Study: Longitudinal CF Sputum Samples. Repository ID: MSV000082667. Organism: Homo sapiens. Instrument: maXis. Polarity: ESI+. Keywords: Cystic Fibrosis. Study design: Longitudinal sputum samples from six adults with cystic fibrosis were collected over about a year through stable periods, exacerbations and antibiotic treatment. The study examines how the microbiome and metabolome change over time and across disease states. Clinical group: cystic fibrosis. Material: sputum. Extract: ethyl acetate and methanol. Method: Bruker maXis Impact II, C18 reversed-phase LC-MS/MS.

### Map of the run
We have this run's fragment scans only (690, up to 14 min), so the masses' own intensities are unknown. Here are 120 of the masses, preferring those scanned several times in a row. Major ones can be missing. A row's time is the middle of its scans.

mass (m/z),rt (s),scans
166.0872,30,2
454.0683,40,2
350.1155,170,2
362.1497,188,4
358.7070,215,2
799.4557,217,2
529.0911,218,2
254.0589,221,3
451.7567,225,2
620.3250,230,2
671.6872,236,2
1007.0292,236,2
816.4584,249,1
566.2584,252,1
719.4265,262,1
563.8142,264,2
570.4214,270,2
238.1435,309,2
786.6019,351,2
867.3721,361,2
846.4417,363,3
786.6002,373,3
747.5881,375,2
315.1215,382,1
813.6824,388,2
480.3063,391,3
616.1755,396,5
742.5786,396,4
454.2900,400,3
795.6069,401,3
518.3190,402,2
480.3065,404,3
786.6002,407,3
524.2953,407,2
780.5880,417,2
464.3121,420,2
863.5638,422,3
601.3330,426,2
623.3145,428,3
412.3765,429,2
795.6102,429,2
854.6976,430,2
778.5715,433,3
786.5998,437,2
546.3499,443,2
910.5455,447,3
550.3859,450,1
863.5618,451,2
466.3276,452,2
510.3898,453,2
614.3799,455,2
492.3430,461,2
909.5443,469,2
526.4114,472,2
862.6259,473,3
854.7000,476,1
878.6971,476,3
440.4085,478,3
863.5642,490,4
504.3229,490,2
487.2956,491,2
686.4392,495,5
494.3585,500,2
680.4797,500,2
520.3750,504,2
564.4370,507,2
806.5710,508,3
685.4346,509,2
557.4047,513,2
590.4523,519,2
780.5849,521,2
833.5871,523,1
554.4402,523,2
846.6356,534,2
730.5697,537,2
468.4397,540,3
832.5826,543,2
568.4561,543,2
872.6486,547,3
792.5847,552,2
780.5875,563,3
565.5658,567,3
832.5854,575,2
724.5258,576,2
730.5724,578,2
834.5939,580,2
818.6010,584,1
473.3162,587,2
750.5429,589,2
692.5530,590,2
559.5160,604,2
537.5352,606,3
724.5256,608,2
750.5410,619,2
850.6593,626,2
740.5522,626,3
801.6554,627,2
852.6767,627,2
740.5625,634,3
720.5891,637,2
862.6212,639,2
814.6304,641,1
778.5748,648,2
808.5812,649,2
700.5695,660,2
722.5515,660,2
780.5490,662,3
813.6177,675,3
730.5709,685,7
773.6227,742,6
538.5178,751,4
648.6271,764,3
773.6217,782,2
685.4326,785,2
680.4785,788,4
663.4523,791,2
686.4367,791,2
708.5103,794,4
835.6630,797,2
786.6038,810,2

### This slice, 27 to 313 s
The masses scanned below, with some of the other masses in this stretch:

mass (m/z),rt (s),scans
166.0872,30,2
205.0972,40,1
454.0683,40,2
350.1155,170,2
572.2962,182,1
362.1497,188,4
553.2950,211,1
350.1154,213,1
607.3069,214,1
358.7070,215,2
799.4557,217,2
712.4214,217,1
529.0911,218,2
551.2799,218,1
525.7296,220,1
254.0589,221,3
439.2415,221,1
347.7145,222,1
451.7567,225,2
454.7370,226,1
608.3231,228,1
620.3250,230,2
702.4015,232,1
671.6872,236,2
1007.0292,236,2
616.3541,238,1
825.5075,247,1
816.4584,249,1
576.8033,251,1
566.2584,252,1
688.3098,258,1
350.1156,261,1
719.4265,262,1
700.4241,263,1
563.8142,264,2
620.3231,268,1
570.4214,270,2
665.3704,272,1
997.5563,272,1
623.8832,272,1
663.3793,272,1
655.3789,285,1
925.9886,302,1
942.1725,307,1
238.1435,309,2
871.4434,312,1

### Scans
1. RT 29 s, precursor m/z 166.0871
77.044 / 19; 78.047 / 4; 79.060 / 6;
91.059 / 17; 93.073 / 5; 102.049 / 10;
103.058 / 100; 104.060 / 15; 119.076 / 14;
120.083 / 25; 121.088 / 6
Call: Ion formula probably C9H12NO2+. Much of the strong signal is not assigned to this ion.

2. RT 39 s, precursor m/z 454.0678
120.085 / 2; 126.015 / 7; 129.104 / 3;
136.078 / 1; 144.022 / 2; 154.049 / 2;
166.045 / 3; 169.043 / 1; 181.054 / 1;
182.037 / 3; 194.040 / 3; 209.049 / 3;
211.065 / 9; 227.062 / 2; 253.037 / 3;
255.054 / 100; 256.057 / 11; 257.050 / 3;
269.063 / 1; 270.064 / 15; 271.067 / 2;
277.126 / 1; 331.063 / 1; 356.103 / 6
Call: Ion formula probably C13H20N5O9S2+.
Structure candidates for C13H19N5O9S2 [M+H]+, most likely first: 49% SQ 26, CC(NS(=O)(=O)O)C(NC(=O)C(=NOC(C)(C)C(=O)O)c1csc(N)n1)C(=O)O | 51% not listed
Annotated peaks: 356.103: C13H18N5O5S+

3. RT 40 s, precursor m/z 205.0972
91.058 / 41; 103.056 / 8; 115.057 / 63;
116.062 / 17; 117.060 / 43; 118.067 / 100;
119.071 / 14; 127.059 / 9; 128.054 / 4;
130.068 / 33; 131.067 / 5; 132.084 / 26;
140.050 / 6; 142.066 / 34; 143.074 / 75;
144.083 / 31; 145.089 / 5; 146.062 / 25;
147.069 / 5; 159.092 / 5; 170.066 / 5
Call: Ion formula C11H13N2O2+; adduct and structure open. A better scan would help confirm this. Much of the strong signal is not assigned to this ion.

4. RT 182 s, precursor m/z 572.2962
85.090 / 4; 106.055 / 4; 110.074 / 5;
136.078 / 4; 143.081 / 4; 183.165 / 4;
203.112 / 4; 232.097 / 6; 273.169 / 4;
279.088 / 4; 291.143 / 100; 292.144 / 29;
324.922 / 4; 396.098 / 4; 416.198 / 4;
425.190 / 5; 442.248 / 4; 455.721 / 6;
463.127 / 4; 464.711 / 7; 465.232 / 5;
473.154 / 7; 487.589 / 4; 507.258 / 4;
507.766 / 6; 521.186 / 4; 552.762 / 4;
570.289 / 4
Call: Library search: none. Tentative formulas, best first: C28H47NO9P+, score 0.16.

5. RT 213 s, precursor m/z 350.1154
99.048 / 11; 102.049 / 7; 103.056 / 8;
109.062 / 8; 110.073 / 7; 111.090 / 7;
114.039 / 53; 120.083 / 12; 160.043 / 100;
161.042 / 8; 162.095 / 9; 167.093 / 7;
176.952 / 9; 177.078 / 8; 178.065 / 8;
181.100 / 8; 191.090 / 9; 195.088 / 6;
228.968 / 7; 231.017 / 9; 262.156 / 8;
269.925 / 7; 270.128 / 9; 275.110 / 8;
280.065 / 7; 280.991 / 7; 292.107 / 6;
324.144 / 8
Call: [M+H]+ of C16H19N3O4S; a weak lead is Ampicillin, CC1(C)SC2C(NC(=O)C(N)c3ccccc3)C(=O)N2C1C(=O)O or something close to it. A better scan would help confirm this.
Structure candidates for C16H19N3O4S [M+H]+, most likely first: 25% Ampicillin, CC1(C)SC2C(NC(=O)C(N)c3ccccc3)C(=O)N2C1C(=O)O | 75% not listed
Annotated peaks: 103.056: C5H11S+ | 120.083: C5H14NS+ | 160.043: C6H10NO2S+ | 161.042: C10H9S+ | 262.156: C14H20N3O2+ | 280.065: C13H14NO4S+

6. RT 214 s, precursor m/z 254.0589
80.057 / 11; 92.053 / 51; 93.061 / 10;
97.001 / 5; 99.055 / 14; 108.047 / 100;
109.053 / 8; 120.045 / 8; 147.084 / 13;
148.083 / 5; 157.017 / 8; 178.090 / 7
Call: Ion C10H12N3O3S+, likely [M+H]+ of C10H11N3O3S; structure open.

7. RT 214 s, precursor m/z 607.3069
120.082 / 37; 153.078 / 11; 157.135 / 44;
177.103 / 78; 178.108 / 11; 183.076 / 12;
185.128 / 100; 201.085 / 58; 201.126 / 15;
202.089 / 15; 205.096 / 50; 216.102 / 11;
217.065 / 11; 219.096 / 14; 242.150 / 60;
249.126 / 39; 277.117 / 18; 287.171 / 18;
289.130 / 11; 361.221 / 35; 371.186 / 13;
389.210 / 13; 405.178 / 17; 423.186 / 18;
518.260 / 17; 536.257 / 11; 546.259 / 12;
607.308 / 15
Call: Ion C28H43N6O9+, likely [M+H]+ of C28H42N6O9; structure open.
Structure candidates for C28H42N6O9 [M+H]+, most likely first: 11% CC(C)CC(NC(=O)C(C)N)C(=O)NCC(=O)NC(Cc1ccccc1)C(=O)NC(CCC(=O)O)C(=O)NC(C)C(=O)O (in silico) | 89% not listed
Annotated peaks: 177.103: C10H13N2O+ | 183.076: C8H11N2O3+ | 185.128: C9H17N2O2+ | 201.126: C14H17O+ | 205.096: C11H13N2O2+ | 216.102: C13H14NO2+ | 219.096: C8H15N2O5+ | 242.150: C11H20N3O3+ | 249.126: C18H17O+ | 287.171: C12H23N4O4+ | 405.178: C19H25N4O6+ | 518.260: C25H36N5O7+ | 536.257: C26H38N3O9+ | 546.259: C26H36N5O8+ | 607.308: C28H43N6O9+ (precursor)

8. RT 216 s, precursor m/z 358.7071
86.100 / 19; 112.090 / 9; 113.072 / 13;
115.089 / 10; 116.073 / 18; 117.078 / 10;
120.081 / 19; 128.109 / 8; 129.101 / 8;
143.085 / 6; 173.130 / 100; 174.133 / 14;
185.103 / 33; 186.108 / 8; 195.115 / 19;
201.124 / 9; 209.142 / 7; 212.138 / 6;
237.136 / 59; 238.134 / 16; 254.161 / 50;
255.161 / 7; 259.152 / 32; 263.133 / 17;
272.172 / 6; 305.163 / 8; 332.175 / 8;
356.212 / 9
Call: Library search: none. No confident formula. Low-mass fragments fit 143.085 C11H11+, 120.081 C8H10N+, 113.072 C5H9N2O+.

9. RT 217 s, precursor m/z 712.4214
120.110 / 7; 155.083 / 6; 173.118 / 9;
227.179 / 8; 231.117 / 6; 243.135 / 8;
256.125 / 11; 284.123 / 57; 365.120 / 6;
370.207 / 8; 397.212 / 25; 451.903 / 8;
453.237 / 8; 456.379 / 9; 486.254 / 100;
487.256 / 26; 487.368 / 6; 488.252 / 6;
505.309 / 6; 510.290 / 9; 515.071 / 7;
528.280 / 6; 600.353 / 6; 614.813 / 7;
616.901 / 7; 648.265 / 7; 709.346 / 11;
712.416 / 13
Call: Ion C33H58N7O10+, likely [M+H]+ of C33H57N7O10; structure open. A better scan would help confirm this.
Annotated peaks: 173.118: C9H17O3+ | 227.179: C17H23+ | 231.117: C18H15+ | 256.125: C6H18N5O6+ | 453.237: C21H33N4O7+ | 712.416: C33H58N7O10+ (precursor)

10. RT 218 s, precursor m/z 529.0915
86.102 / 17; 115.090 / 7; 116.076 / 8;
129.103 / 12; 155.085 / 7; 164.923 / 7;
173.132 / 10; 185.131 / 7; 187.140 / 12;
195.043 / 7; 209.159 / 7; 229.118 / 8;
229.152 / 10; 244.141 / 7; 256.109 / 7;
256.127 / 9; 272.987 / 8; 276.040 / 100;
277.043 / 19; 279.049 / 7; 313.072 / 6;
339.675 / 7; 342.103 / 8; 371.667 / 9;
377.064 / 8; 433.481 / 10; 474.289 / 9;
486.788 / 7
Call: Elutes with scan 6, and the two masses fit one molecule, C10H11N3O3S, as [M+H]+ there and [2M+Na]+ here. The ion is then C20H22N6NaO6S2+.
Annotated peaks: 129.103: C6H13N2O+ | 173.132: C13H17+

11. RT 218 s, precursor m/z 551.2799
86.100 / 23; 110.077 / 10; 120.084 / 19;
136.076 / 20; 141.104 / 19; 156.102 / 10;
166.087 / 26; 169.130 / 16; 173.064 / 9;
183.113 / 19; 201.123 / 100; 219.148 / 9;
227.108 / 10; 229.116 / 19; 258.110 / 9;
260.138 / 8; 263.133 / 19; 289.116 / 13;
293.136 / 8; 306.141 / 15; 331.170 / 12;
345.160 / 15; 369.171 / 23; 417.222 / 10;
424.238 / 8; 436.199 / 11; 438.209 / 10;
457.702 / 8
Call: Ion C25H39N6O8+, likely [M+H]+ of C25H38N6O8; structure open. A better scan would help confirm this.
Annotated peaks: 136.076: C8H10NO+ | 156.102: C8H14NO2+ | 166.087: C9H12NO2+ | 183.113: C9H15N2O2+ | 201.123: C9H17N2O3+ | 219.148: C13H19N2O+ | 260.138: C14H18N3O2+ | 263.133: C9H19N4O5+ | 306.141: C10H20N5O6+ | 345.160: C22H21N2O2+ | 424.238: C16H34N5O8+

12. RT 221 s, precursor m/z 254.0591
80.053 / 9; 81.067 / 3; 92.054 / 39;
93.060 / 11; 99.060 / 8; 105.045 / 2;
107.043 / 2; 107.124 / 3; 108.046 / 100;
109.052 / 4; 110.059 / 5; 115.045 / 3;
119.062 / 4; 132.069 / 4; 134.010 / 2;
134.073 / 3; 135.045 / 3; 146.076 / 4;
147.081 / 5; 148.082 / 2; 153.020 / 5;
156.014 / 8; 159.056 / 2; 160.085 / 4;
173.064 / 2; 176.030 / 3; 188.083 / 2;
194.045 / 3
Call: Ion C10H12N3O3S+, likely [M+H]+ of C10H11N3O3S; structure open.

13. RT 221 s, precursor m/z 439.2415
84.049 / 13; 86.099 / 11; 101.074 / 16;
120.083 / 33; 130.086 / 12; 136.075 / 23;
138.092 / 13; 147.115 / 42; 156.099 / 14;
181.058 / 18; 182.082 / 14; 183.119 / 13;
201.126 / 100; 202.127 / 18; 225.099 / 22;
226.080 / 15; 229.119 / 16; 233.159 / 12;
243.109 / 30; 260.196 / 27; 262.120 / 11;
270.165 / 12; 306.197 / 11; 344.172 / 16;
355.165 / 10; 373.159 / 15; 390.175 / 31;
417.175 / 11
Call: Ion formula probably C22H35N2O7+. A better scan would help confirm this.
Annotated peaks: 130.086: C6H12NO2+ | 136.075: C8H10NO+ | 138.092: C8H12NO+ | 147.115: C11H15+ | 182.082: C9H12NO3+ | 201.126: C14H17O+ | 229.119: C10H17N2O4+ | 355.165: C20H23N2O4+

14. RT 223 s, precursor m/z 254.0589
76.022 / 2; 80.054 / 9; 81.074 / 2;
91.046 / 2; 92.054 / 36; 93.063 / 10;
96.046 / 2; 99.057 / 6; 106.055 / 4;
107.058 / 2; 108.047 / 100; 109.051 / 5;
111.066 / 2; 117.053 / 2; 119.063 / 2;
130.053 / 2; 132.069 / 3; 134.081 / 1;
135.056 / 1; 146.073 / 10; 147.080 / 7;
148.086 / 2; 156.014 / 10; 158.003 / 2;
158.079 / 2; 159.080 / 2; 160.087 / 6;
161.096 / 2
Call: Ion C10H12N3O3S+, likely [M+H]+ of C10H11N3O3S; structure open.

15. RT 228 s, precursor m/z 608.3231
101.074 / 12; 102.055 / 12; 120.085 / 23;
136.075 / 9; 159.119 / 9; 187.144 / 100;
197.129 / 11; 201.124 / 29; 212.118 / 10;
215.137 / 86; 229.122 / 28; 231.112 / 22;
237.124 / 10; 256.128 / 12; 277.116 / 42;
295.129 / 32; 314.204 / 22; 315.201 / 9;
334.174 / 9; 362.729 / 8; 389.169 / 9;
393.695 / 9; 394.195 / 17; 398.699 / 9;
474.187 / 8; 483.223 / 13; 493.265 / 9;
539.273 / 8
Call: Ion formula probably C29H46N5O9+. A better scan would help confirm this.
Annotated peaks: 102.055: C4H8NO2+ | 136.075: C8H10NO+ | 187.144: C9H19N2O2+ | 197.129: C10H17N2O2+ | 201.124: C9H17N2O3+ | 212.118: C13H14N3+ | 229.122: C15H17O2+ | 231.112: C13H15N2O2+ | 237.124: C12H17N2O3+ | 256.128: C11H18N3O4+ | 277.116: C14H17N2O4+ | 295.129: C14H19N2O5+ | 315.201: C14H27N4O4+ | 493.265: C24H37N4O7+

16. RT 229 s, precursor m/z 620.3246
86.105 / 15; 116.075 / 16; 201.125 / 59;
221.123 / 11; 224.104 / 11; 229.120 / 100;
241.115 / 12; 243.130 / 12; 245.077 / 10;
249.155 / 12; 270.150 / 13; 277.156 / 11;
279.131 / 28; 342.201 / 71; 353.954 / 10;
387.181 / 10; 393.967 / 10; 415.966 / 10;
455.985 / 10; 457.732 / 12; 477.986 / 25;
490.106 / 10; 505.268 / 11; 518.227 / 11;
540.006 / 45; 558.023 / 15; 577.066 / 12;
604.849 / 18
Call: Ion formula probably C30H46N5O9+.
Structure candidates for C30H45N5O9 [M+H]+, most likely first: 11% CCC(C)C(NC(=O)C(N)CC(=O)O)C(=O)NC(C(=O)NC(Cc1ccc(O)cc1)C(=O)N1CCCC1C(=O)O)C(C)CC (in silico) | 4% CC(C)CC(NC(=O)C(CCC(=O)O)NC(=O)C(N)C(C)C)C(=O)NC(Cc1ccc(O)cc1)C(=O)N1CCCC1C(=O)O | 85% not listed
Annotated peaks: 221.123: C7H17N4O4+ | 243.130: C6H19N4O6+ | 245.077: C9H13N2O6+ | 249.155: C9H21N4O4+ | 270.150: C17H20NO2+ | 342.201: C16H28N3O5+ | 387.181: C22H27O6+ | 518.227: C24H32N5O8+

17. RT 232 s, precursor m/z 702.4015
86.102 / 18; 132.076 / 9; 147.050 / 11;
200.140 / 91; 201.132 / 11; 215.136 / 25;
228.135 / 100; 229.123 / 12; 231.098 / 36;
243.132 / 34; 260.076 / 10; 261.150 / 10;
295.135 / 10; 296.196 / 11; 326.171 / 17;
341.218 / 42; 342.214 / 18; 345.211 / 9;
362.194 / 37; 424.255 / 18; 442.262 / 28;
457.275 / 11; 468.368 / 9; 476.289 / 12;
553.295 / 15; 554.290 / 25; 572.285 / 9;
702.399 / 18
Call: Ion C31H56N7O11+, likely [M+H]+ of C31H55N7O11; structure open. A better scan would help confirm this.
Annotated peaks: 132.076: C4H10N3O2+ | 200.140: C9H18N3O2+ | 228.135: C10H18N3O3+ | 229.123: C15H17O2+ | 295.135: C8H19N6O6+ | 296.196: C15H26N3O3+ | 702.399: C31H56N7O11+ (precursor)

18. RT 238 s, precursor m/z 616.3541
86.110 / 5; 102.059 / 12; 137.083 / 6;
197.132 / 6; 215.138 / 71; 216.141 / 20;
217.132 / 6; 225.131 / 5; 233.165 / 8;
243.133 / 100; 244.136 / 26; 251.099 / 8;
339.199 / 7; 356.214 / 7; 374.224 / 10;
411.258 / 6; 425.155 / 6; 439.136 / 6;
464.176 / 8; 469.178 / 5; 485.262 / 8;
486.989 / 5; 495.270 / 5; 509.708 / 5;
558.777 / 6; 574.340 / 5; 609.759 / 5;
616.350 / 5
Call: Ion formula probably C28H50N5O10+.
Structure candidates for C28H49N5O10 [M+H]+, most likely first: 7% CC(C)CC(N)C(=O)NC(CC(C)C)C(=O)NC(CC(C)C)C(=O)NC(CCC(=O)O)C(=O)NC(CCC(=O)O)C(=O)O | 5% CCC(C)C(NC(=O)C(CCC(=O)O)NC(=O)C(NC(=O)C(NC(=O)CCC(N)C(=O)O)C(C)CC)C(C)CC)C(=O)O (in silico) | 3% CC(C)CC(NC(=O)C(CCC(=O)O)NC(=O)C(CC(C)C)NC(=O)C(CC(C)C)NC(=O)C(N)CCC(=O)O)C(=O)O (in silico) | 85% not listed
Annotated peaks: 137.083: C6H9N4+ | 197.132: C15H17+ | 215.138: C10H19N2O3+ | 217.132: C13H17N2O+ | 233.165: C14H21N2O+ | 243.133: C11H19N2O4+ | 356.214: C12H30N5O7+ | 495.270: C25H39N2O8+ | 574.340: C26H48N5O9+ | 616.350: C28H50N5O10+ (precursor)

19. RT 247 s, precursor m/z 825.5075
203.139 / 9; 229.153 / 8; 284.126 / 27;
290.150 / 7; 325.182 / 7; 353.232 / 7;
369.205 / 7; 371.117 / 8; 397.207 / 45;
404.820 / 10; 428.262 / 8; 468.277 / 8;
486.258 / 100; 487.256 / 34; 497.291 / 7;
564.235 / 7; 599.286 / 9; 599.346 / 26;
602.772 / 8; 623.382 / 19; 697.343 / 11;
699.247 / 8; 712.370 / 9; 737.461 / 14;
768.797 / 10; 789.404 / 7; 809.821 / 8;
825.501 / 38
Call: Ion formula probably C39H69N8O11+. A better scan would help confirm this.
Annotated peaks: 203.139: C9H19N2O3+ | 290.150: C15H20N3O3+ | 599.286: C27H43N4O11+ | 825.501: C39H69N8O11+ (precursor)

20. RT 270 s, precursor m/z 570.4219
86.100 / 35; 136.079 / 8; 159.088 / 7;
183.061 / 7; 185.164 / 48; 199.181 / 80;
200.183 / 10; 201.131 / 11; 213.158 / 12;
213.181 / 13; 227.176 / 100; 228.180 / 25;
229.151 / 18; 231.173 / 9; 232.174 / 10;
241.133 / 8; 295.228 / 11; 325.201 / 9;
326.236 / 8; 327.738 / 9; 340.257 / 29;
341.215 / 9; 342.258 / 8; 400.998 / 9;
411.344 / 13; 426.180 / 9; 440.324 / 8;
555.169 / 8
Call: Ion formula probably C29H56N5O6+.
Structure candidates for C29H55N5O6 [M+H]+, most likely first: 7% CC(C)CC(N)C(=O)NC(C(=O)NC(CC(C)C)C(=O)NC(CC(C)C)C(=O)NC(CC(C)C)C(=O)O)C(C)C | 6% CCC(C)C(N)C(=O)NC(C(=O)NC(C(=O)NC(C(=O)NC(C(=O)O)C(C)C)C(C)CC)C(C)CC)C(C)CC | 4% CCC(C)C(N)C(=O)NC(C(=O)NC(C(=O)NC(C(=O)NC(C(=O)O)C(C)CC)C(C)CC)C(C)CC)C(C)C | 4% CCC(C)C(NC(=O)C(N)CC(C)C)C(=O)NC(C(=O)NC(C(=O)NC(C(=O)O)C(C)C)C(C)CC)C(C)CC (in silico) | 3% CCC(C)C(NC(=O)C(N)CC(C)C)C(=O)NC(CC(C)C)C(=O)NC(CC(C)C)C(=O)NC(C(=O)O)C(C)C (in silico) | 76% not listed
Annotated peaks: 159.088: C5H11N4O2+ | 183.061: C4H11N2O6+ | 185.164: C10H21N2O+ | 199.181: C11H23N2O+ | 213.158: C11H21N2O2+ | 227.176: C12H23N2O2+ | 231.173: C16H23O+ | 241.133: C15H17N2O+ | 325.201: C18H29O5+ | 326.236: C12H32N5O5+ | 341.215: C16H29N4O4+

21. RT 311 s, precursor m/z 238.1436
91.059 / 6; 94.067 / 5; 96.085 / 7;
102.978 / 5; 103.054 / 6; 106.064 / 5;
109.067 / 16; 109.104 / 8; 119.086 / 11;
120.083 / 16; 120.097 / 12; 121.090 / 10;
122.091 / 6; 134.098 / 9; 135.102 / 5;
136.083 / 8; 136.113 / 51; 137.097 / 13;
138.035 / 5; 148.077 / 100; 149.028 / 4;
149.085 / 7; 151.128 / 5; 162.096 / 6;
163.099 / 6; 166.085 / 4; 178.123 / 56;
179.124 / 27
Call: Ion formula probably C13H20NO3+. A better scan would help confirm this.

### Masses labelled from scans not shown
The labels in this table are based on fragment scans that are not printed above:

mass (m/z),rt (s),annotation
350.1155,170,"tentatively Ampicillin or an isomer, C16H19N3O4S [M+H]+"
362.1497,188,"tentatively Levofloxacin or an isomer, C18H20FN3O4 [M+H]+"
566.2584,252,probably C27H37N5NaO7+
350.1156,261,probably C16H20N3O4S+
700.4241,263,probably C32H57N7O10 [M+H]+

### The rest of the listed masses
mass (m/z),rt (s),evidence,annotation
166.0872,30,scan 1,tentatively C9H12NO2+ (the spectrum may be mixed)
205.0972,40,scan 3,probably C11H13N2O2+ (the spectrum may be mixed)
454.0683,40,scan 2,tentatively C13H20N5O9S2+
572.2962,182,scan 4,unknown
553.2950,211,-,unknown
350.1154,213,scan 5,"tentatively Ampicillin or an isomer, C16H19N3O4S [M+H]+"
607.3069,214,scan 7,probably C28H42N6O9 [M+H]+
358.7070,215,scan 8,unknown
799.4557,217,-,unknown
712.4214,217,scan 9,probably C33H57N7O10 [M+H]+
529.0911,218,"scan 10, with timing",probably [2M+Na]+ of the molecule that gives 254.0589 (C10H11N3O3S)
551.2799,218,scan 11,probably C25H38N6O8 [M+H]+
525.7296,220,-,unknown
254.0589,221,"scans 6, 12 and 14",probably C10H11N3O3S [M+H]+
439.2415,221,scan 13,tentatively C22H35N2O7+
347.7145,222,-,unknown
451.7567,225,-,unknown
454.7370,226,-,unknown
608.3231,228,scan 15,tentatively C29H46N5O9+
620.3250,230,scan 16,tentatively C30H46N5O9+
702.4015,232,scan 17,probably C31H55N7O11 [M+H]+
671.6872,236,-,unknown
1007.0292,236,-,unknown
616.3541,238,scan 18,tentatively C28H50N5O10+
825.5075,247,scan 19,tentatively C39H69N8O11+
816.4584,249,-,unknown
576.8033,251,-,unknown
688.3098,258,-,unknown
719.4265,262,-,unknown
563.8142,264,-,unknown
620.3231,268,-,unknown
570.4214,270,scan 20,tentatively C29H56N5O6+
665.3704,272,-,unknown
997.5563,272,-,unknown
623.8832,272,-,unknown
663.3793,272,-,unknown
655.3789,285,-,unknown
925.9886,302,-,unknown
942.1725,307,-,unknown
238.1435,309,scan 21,tentatively C13H20NO3+
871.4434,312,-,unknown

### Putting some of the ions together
- At 221 s, 2 masses probably come from one molecule, C10H11N3O3S: 254.0589 [M+H]+ and 529.0911 [2M+Na]+.